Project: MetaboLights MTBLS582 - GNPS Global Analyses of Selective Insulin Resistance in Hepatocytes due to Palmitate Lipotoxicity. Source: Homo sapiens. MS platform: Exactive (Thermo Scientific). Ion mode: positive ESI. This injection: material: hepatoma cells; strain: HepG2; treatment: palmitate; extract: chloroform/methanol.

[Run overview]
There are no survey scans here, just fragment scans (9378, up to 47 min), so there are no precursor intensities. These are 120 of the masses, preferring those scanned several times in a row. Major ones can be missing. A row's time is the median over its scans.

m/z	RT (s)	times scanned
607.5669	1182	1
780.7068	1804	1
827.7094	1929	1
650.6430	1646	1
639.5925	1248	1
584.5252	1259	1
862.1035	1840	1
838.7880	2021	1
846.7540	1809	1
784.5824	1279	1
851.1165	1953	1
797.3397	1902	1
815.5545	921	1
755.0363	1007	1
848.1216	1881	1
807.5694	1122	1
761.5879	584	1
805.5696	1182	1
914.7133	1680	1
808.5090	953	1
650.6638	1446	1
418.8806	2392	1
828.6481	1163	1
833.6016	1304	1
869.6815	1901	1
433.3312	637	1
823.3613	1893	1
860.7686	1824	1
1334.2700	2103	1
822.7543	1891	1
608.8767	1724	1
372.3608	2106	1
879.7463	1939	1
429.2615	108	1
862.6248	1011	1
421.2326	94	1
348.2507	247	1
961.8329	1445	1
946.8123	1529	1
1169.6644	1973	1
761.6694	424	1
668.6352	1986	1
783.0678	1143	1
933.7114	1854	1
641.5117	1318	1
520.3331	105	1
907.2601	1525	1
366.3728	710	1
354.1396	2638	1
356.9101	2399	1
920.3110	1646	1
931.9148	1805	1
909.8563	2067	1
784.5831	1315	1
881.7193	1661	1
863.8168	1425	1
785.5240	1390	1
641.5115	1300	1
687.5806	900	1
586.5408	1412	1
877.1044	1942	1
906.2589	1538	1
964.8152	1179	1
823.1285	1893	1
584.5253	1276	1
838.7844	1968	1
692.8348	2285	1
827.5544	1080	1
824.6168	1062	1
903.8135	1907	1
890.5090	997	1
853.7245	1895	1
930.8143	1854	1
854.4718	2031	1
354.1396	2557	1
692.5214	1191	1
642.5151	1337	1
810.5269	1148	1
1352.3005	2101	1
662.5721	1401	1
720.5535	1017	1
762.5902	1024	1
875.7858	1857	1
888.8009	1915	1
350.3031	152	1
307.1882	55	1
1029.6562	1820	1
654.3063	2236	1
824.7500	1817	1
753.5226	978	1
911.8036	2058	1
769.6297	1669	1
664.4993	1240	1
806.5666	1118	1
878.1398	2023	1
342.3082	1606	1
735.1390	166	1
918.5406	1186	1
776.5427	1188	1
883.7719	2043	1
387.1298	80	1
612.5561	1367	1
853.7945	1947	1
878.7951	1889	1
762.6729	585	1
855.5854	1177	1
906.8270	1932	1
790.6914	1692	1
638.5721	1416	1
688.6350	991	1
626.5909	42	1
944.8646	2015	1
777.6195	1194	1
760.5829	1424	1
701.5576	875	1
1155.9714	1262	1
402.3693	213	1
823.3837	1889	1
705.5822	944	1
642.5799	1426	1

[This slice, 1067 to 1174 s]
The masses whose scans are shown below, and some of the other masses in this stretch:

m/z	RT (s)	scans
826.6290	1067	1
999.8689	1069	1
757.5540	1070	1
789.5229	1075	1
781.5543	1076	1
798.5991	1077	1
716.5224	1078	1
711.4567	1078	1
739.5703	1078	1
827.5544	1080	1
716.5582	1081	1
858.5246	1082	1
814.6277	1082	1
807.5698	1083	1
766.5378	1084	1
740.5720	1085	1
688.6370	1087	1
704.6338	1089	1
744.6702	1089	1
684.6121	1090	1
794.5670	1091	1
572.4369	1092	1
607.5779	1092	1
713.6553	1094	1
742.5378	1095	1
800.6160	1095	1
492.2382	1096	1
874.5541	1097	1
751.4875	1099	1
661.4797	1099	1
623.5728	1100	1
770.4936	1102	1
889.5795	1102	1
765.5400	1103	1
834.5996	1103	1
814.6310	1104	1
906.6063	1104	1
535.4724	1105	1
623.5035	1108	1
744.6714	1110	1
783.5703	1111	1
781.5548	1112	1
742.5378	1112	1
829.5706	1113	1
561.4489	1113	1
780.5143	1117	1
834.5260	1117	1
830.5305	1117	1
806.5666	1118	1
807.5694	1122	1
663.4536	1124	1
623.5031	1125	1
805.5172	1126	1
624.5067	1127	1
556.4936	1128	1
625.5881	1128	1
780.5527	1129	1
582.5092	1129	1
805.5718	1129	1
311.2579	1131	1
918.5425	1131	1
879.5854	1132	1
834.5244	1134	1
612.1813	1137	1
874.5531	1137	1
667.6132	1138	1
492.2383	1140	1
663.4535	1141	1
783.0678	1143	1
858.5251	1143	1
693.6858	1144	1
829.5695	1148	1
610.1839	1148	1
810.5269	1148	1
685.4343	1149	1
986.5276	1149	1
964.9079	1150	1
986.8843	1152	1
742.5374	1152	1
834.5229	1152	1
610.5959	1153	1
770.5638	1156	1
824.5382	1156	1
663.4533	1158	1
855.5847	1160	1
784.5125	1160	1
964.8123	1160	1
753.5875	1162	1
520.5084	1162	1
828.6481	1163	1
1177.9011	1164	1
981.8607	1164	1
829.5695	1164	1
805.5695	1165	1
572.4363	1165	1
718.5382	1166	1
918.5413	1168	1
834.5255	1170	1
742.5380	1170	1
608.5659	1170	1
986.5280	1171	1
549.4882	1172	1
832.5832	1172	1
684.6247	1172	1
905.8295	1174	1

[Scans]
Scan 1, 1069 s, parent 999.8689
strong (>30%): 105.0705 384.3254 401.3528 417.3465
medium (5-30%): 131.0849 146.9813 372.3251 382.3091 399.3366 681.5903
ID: Fragments with one fitting formula: 105.0705 C8H9+.

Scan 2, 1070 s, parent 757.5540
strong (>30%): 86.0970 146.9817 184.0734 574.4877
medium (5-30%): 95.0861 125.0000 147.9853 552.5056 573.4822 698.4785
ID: Fragments with one fitting formula: 95.0861 C7H11+, 86.0970 C5H12N+.

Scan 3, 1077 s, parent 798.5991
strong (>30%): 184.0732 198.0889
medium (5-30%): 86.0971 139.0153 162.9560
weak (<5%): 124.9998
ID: Assigned product ions: 198.0889 C6H17NO4P+, 184.0732 C5H15NO4P+, 139.0153 C3H8O4P+, 124.9998 C2H6O4P+, 86.0971 C5H12N+. Ion formula probably C45H85NO8P+. (p = 0.84) Likely class: Glycerophospholipids.

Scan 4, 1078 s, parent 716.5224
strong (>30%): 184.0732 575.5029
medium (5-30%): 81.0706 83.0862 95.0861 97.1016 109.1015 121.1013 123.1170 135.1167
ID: Fragment formulas: 184.0732 C5H15NO4P+, 121.1013 C9H13+, 95.0861 C7H11+, 81.0706 C6H9+. Composition C39H75NO8P+; not identified further. (p = 1.00) Likely class: Glycerophospholipids.

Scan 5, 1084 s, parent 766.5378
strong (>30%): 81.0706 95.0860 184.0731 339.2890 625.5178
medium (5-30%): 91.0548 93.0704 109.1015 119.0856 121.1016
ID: Peaks explained: 184.0731 C5H15NO4P+, 95.0860 C7H11+, 81.0706 C6H9+. Composition C43H77NO8P+; not identified further. (p = 1.00) Likely class: Glycerophospholipids.

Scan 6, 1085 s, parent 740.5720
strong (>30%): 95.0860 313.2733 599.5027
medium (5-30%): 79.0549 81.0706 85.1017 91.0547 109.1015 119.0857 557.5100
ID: Fragments with one fitting formula: 119.0857 C9H11+, 95.0860 C7H11+, 91.0547 C7H7+, 85.1017 C6H13+, 81.0706 C6H9+. Commonly read as 91.0547 (benzyl or tropylium), though other structures fit.

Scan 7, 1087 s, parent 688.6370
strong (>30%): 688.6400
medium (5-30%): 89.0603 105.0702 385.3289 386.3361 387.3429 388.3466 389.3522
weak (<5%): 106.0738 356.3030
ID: Fragments with one fitting formula: 105.0702 C8H9+, 89.0603 C4H9O2+. Commonly read as 89.0603 (polyethylene glycol unit), though other structures fit.

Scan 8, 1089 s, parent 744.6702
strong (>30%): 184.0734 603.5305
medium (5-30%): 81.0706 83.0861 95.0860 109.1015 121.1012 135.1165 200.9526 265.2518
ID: Fragments with one fitting formula: 121.1012 C9H13+, 109.1015 C8H13+, 95.0860 C7H11+, 83.0861 C6H11+, 81.0706 C6H9+.

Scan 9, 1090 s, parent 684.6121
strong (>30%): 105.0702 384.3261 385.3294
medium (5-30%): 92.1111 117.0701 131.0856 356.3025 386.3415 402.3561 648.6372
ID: Neutral losses: HCl to 648.6372. Fragments with one fitting formula: 131.0856 C10H11+, 117.0701 C9H9+, 105.0702 C8H9+.

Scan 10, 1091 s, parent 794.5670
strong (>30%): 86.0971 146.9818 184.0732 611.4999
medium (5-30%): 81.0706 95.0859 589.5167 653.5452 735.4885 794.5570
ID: Ion formula probably C43H82NNaO8P+. (p = 0.67) Likely class: Glycerophospholipids.

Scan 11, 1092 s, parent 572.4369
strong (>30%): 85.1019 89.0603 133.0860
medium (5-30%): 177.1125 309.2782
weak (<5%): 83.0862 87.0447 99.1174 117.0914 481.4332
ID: Assigned ions: 177.1125 C8H17O4+, 133.0860 C6H13O3+, 89.0603 C4H9O2+, 85.1019 C6H13+. Tentatively CCCCCCCCCCOCCOCCOCCOCCOCCOCCOCCOCCOCCO or a related isomer (C28H58O10, [M+NH4]+). (p = 0.52). Likely class: Organooxygen compounds.
Possible structures for C28H58O10 [M+NH4]+ (probability):
- CCCCCCCCCCOCCOCCOCCOCCOCCOCCOCCOCCOCCO, p=0.32
- CC(C)CCCCCCCOCCOCCOCCOCCOCCOCCOCCOCCOCCO, p=0.04
- none of these, p=0.64

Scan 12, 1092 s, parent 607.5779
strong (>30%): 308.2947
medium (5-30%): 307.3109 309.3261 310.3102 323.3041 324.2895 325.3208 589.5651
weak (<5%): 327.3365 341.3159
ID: Ion C38H75N2O3+, likely [M+H]+ of C38H74N2O3; structure open.

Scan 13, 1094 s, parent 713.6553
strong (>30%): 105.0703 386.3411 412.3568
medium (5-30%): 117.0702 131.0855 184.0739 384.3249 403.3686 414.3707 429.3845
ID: Fragments with one fitting formula: 131.0855 C10H11+, 117.0702 C9H9+, 105.0703 C8H9+.

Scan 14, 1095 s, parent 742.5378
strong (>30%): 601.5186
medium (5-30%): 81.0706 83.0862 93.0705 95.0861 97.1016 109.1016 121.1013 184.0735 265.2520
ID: Fragment formulas: 95.0861 C7H11+, 81.0706 C6H9+. Composition C41H77NO8P+; not identified further.

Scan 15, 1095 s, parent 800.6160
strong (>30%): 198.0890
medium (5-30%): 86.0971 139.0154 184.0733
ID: Fragment formulas: 198.0890 C6H17NO4P+, 139.0154 C3H8O4P+. Tentatively CCCCCCCCC=CCCCCCCCC(=O)OCC(COP(=O)(OC)OCC[N+](C)(C)C)OC(=O)CCCCCCCC=CCCCCCCCC or a related isomer (C45H87NO8P, [M]+). (p = 0.58) Likely class: Glycerophospholipids.

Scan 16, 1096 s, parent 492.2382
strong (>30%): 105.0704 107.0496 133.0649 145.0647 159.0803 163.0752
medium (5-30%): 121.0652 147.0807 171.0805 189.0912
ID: Ion C29H34NO6+, likely [M+NH4]+ of C29H30O6; structure open. (p = 0.99). Likely class: Benzene and substituted derivatives.
Possible structures for C29H30O6 [M+NH4]+ (probability):
- c1ccc(OCC2CO2)c(Cc2cccc(Cc3ccccc3OCC3CO3)c2OCC2CO2)c1, p=0.09
- CC(c1ccc(OCC2CO2)cc1)(c1ccc(OCC2CO2)cc1)c1ccc(OCC2CO2)cc1, p=0.06
- c1cc(OCC2CO2)ccc1Cc1ccc(Cc2ccc(OCC3CO3)cc2)c(OCC2CO2)c1, p=0.04
- none of these, p=0.81

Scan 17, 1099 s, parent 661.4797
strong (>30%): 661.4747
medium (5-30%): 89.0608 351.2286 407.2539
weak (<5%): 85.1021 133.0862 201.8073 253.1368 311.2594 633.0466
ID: Fragments with one fitting formula: 133.0862 C6H13O3+, 85.1021 C6H13+. Commonly read as 133.0862 (polyethylene glycol unit), though other structures fit.

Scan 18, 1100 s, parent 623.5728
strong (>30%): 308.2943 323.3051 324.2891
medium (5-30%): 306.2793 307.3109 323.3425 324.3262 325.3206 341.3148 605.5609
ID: Fragments: 324.3262 C21H42NO+, 323.3425 C21H43N2+, 306.2793 C20H36NO+. Ion C38H75N2O4+, likely [M+H]+ of C38H74N2O4; structure open.

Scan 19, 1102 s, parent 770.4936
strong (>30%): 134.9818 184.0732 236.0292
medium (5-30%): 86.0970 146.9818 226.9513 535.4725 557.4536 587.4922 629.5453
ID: Fragments with one fitting formula: 86.0970 C5H12N+.

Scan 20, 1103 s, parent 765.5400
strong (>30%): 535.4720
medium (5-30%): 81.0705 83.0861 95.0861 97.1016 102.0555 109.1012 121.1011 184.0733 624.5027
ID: Ion formula probably C42H79NaO8P+. This ion alone may not settle the call. (p = 0.56)

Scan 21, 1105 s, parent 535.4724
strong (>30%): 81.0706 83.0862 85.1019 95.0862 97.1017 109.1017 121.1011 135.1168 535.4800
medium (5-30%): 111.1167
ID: Ranked ion formulas (unconfirmed): C34H63O4+, score 0.89. Top candidate: [M+H]+ of C34H62O4. Assuming C34H63O4+: fragment formulas: 109.1017 C8H13+, 95.0862 C7H11+, 81.0706 C6H9+.

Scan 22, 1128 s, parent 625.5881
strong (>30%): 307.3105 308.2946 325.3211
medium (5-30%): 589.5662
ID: Composition C38H77N2O4+; not identified further.

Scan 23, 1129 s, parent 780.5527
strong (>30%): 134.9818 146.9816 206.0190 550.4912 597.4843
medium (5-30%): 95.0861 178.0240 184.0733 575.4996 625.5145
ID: Assigned ions: 206.0190 C4H10NNaO5P+, 146.9816 C2H5NaO4P+, 134.9818 CH5NaO4P+. Ion formula probably C42H80NNaO8P+. (p = 0.70) Likely class: Glycerophospholipids.

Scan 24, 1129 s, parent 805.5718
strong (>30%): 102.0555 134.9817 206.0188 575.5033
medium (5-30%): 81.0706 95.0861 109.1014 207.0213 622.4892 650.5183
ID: Ion formula probably C42H82N2O10P+. A better scan would help confirm this. (p = 0.62)

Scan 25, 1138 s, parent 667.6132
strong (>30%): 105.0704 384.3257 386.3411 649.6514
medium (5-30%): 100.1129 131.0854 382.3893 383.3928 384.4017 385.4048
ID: Fragments with one fitting formula: 105.0704 C8H9+, 100.1129 C6H14N+.

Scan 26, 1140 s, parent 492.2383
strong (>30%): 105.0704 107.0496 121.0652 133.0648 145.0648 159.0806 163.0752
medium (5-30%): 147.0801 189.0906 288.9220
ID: Peaks explained: 163.0752 C10H11O2+, 145.0648 C10H9O+, 133.0648 C9H9O+, 107.0496 C7H7O+. Ion C29H34NO6+, likely [M+NH4]+ of C29H30O6; structure open. (p = 0.98). Likely class: Benzene and substituted derivatives.
Possible structures for C29H30O6 [M+NH4]+ (probability):
- c1ccc(OCC2CO2)c(Cc2cccc(Cc3ccccc3OCC3CO3)c2OCC2CO2)c1, p=0.09
- CC(c1ccc(OCC2CO2)cc1)(c1ccc(OCC2CO2)cc1)c1ccc(OCC2CO2)cc1, p=0.06
- c1cc(OCC2CO2)ccc1Cc1ccc(Cc2ccc(OCC3CO3)cc2)c(OCC2CO2)c1, p=0.04
- none of these, p=0.81

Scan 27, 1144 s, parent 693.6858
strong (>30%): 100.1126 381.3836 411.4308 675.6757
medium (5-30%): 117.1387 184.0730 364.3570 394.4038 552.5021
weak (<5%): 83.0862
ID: Assigned ions: 117.1387 C6H17N2+, 100.1126 C6H14N+. Ion formula probably C44H89N2O3+.

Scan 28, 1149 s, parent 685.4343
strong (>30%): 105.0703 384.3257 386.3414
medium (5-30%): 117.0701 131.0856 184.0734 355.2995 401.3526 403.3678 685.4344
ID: Composition C42H63NaO4P+; not identified further. This ion alone may not settle the call.

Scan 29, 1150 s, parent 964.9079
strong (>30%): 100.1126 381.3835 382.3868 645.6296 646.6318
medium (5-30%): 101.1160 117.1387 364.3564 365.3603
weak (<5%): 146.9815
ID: Fragments with one fitting formula: 117.1387 C6H17N2+, 100.1126 C6H14N+.

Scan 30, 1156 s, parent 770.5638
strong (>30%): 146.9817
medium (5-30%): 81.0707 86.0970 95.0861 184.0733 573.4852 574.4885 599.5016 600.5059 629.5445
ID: Fragments with one fitting formula: 95.0861 C7H11+, 86.0970 C5H12N+, 81.0707 C6H9+.

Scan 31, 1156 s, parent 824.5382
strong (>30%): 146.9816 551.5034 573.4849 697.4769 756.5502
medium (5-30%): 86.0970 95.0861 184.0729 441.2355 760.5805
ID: Fragments with one fitting formula: 95.0861 C7H11+, 86.0970 C5H12N+.

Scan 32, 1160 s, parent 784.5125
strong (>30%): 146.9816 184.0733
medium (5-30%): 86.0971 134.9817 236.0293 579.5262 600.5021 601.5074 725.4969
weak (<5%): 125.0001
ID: Ion formula probably C40H76NNaO10P+. This ion alone may not settle the call. (p = 0.70)

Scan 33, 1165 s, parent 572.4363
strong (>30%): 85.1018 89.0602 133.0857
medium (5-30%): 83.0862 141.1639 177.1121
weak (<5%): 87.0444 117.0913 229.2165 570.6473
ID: Assigned ions: 177.1121 C8H17O4+, 141.1639 C10H21+, 133.0857 C6H13O3+, 89.0602 C4H9O2+, 85.1018 C6H13+, 83.0862 C6H11+. Tentatively CCCCCCCCCCOCCOCCOCCOCCOCCOCCOCCOCCOCCO or a related isomer (C28H58O10, [M+NH4]+). (p = 0.52). Likely class: Organooxygen compounds.
Possible structures for C28H58O10 [M+NH4]+ (probability):
- CCCCCCCCCCOCCOCCOCCOCCOCCOCCOCCOCCOCCO, p=0.32
- CC(C)CCCCCCCOCCOCCOCCOCCOCCOCCOCCOCCOCCO, p=0.04
- none of these, p=0.64

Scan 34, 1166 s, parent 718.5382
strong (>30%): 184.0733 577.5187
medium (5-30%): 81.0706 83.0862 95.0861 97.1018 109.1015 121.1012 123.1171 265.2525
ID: Assigned ions: 184.0733 C5H15NO4P+, 95.0861 C7H11+. Composition C39H77NO8P+; not identified further.

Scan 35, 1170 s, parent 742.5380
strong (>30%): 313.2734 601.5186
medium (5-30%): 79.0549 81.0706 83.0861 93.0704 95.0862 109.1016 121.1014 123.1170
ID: Assigned ions: 121.1014 C9H13+, 109.1016 C8H13+, 95.0862 C7H11+, 93.0704 C7H9+, 81.0706 C6H9+, 79.0549 C6H7+. PE 36:3, C41H76NO8P, [M+H]+; phosphatidylethanolamine by its class-specific fragments. Only the total of carbons and double bonds is known.

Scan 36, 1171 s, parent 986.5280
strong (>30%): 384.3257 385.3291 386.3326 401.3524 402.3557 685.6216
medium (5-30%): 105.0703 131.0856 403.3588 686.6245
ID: Fragments with one fitting formula: 131.0856 C10H11+, 105.0703 C8H9+.

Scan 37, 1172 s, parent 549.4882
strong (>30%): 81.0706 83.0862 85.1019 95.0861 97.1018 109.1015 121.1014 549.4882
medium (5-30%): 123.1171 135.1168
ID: Ion C35H65O4+, likely [M+H-H2O]+ of C35H66O5; structure open. (p = 0.93)

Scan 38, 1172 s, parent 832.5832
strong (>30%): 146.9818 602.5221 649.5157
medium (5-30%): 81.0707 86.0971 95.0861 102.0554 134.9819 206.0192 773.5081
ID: Assigned ions: 146.9818 C2H5NaO4P+, 102.0554 C4H8NO2+, 86.0971 C5H12N+. Best formula C46H84NO8P as [M+Na]+; not identified further.

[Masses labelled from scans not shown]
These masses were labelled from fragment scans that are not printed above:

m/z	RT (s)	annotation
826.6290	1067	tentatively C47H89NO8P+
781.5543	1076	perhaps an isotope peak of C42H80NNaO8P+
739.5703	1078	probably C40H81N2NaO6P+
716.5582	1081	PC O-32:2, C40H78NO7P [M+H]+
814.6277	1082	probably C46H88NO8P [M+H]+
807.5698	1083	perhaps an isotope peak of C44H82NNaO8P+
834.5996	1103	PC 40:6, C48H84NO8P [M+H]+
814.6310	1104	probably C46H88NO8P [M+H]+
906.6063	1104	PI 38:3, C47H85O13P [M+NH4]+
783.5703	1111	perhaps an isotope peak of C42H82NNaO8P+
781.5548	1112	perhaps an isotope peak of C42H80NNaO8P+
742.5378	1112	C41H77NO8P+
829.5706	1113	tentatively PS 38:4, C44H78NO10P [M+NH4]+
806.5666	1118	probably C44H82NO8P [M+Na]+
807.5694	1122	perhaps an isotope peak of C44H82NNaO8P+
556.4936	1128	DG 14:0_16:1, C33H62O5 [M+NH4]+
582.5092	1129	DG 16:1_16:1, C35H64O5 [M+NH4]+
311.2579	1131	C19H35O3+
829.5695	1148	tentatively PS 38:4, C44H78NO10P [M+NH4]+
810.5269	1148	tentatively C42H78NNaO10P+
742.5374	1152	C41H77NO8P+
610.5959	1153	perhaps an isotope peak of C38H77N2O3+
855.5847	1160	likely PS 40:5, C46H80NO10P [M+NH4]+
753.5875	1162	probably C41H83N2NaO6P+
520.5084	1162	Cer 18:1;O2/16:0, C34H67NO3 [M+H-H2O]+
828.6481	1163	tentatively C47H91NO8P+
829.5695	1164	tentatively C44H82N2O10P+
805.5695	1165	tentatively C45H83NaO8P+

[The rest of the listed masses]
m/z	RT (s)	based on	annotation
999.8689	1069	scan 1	unknown
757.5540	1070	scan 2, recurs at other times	unknown (perhaps background, or a peak's tail)
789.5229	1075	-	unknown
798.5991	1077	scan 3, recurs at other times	tentatively C45H85NO8P+ (perhaps background, or a peak's tail)
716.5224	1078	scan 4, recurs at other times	C39H75NO8P+ (perhaps background, or a peak's tail)
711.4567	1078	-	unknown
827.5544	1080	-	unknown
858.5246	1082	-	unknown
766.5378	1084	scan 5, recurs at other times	C43H77NO8P+ (perhaps background, or a peak's tail)
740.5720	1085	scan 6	unknown
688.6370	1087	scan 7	unknown
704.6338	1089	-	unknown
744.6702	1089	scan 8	unknown
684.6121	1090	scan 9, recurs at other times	unknown (perhaps background, or a peak's tail)
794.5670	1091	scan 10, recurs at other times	tentatively C43H82NNaO8P+ (perhaps background, or a peak's tail)
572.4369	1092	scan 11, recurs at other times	tentatively CCCCCCCCCCOCCOCCOCCOCCOCCOCCOCCOCCOCCO or an isomer, C28H58O10 [M+NH4]+, usually a lab contaminant (perhaps background, or a peak's tail)
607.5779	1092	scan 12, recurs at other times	probably C38H74N2O3 [M+H]+ (perhaps background, or a peak's tail)
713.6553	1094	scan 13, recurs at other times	unknown (perhaps background, or a peak's tail)
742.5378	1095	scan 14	probably C41H77NO8P+
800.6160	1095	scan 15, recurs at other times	tentatively CCCCCCCCC=CCCCCCCCC(=O)OCC(COP(=O)(OC)OCC[N+](C)(C)C)OC(=O)CCCCCCCC=CCCCCCCCC or an isomer, C45H87NO8P [M]+ (perhaps background, or a peak's tail)
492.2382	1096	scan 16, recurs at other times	probably C29H30O6 [M+NH4]+ (perhaps background, or a peak's tail)
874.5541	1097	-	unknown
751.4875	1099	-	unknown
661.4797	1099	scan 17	unknown
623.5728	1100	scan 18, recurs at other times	probably C38H74N2O4 [M+H]+ (perhaps background, or a peak's tail)
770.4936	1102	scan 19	unknown
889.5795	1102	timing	probably [M+H]+ of the molecule that gives 906.6063 (PI 38:3)
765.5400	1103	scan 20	tentatively C42H79NaO8P+
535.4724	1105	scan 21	unknown
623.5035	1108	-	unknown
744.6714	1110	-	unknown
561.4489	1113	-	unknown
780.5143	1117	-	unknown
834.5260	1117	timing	probably [M+Na]+ of the molecule that gives 829.5706 (tentatively PS 38:4)
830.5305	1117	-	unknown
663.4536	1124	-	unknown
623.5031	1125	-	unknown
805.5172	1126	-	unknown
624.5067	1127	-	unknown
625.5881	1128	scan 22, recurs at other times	probably C38H77N2O4+ (perhaps background, or a peak's tail)
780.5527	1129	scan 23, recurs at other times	tentatively C42H80NNaO8P+ (perhaps background, or a peak's tail)
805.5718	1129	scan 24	tentatively C42H82N2O10P+
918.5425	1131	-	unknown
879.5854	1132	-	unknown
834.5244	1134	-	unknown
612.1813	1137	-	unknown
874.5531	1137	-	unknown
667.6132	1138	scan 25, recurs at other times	unknown (perhaps background, or a peak's tail)
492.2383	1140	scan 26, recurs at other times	probably C29H30O6 [M+NH4]+ (perhaps background, or a peak's tail)
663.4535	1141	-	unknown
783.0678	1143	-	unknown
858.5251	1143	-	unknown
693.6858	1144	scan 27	tentatively C44H89N2O3+
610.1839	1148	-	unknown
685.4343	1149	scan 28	probably C42H63NaO4P+
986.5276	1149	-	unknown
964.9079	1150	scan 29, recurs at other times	unknown (perhaps background, or a peak's tail)
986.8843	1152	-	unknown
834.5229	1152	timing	probably [M+Na]+ of the molecule that gives 829.5695 (tentatively PS 38:4)
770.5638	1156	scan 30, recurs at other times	unknown (perhaps background, or a peak's tail)
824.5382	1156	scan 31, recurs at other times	unknown (perhaps background, or a peak's tail)
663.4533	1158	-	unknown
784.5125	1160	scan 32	tentatively C40H76NNaO10P+
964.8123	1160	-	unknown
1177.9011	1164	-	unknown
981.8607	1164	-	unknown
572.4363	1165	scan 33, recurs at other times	tentatively CCCCCCCCCCOCCOCCOCCOCCOCCOCCOCCOCCOCCO or an isomer, C28H58O10 [M+NH4]+, usually a lab contaminant (perhaps background, or a peak's tail)
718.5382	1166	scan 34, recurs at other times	probably C39H77NO8P+ (perhaps background, or a peak's tail)
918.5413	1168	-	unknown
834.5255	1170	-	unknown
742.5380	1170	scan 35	PE 36:3, C41H76NO8P [M+H]+
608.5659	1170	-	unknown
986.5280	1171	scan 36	unknown
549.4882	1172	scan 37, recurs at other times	probably C35H66O5 [M+H-H2O]+ (perhaps background, or a peak's tail)
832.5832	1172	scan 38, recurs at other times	probably C46H84NO8P [M+Na]+ (perhaps background, or a peak's tail)
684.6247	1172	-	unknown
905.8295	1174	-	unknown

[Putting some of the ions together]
- At 1104 s, 2 masses probably come from one molecule, PI 38:3 (C47H85O13P): 906.6063 [M+NH4]+ and 889.5795 [M+H]+.
- At 1113 s, 2 masses probably come from one molecule, tentatively PS 38:4 (C44H78NO10P): 829.5706 [M+NH4]+ and 834.5260 [M+Na]+.
- At 1148 s, 2 masses probably come from one molecule, tentatively PS 38:4 (C44H78NO10P): 829.5695 [M+NH4]+ and 834.5229 [M+Na]+.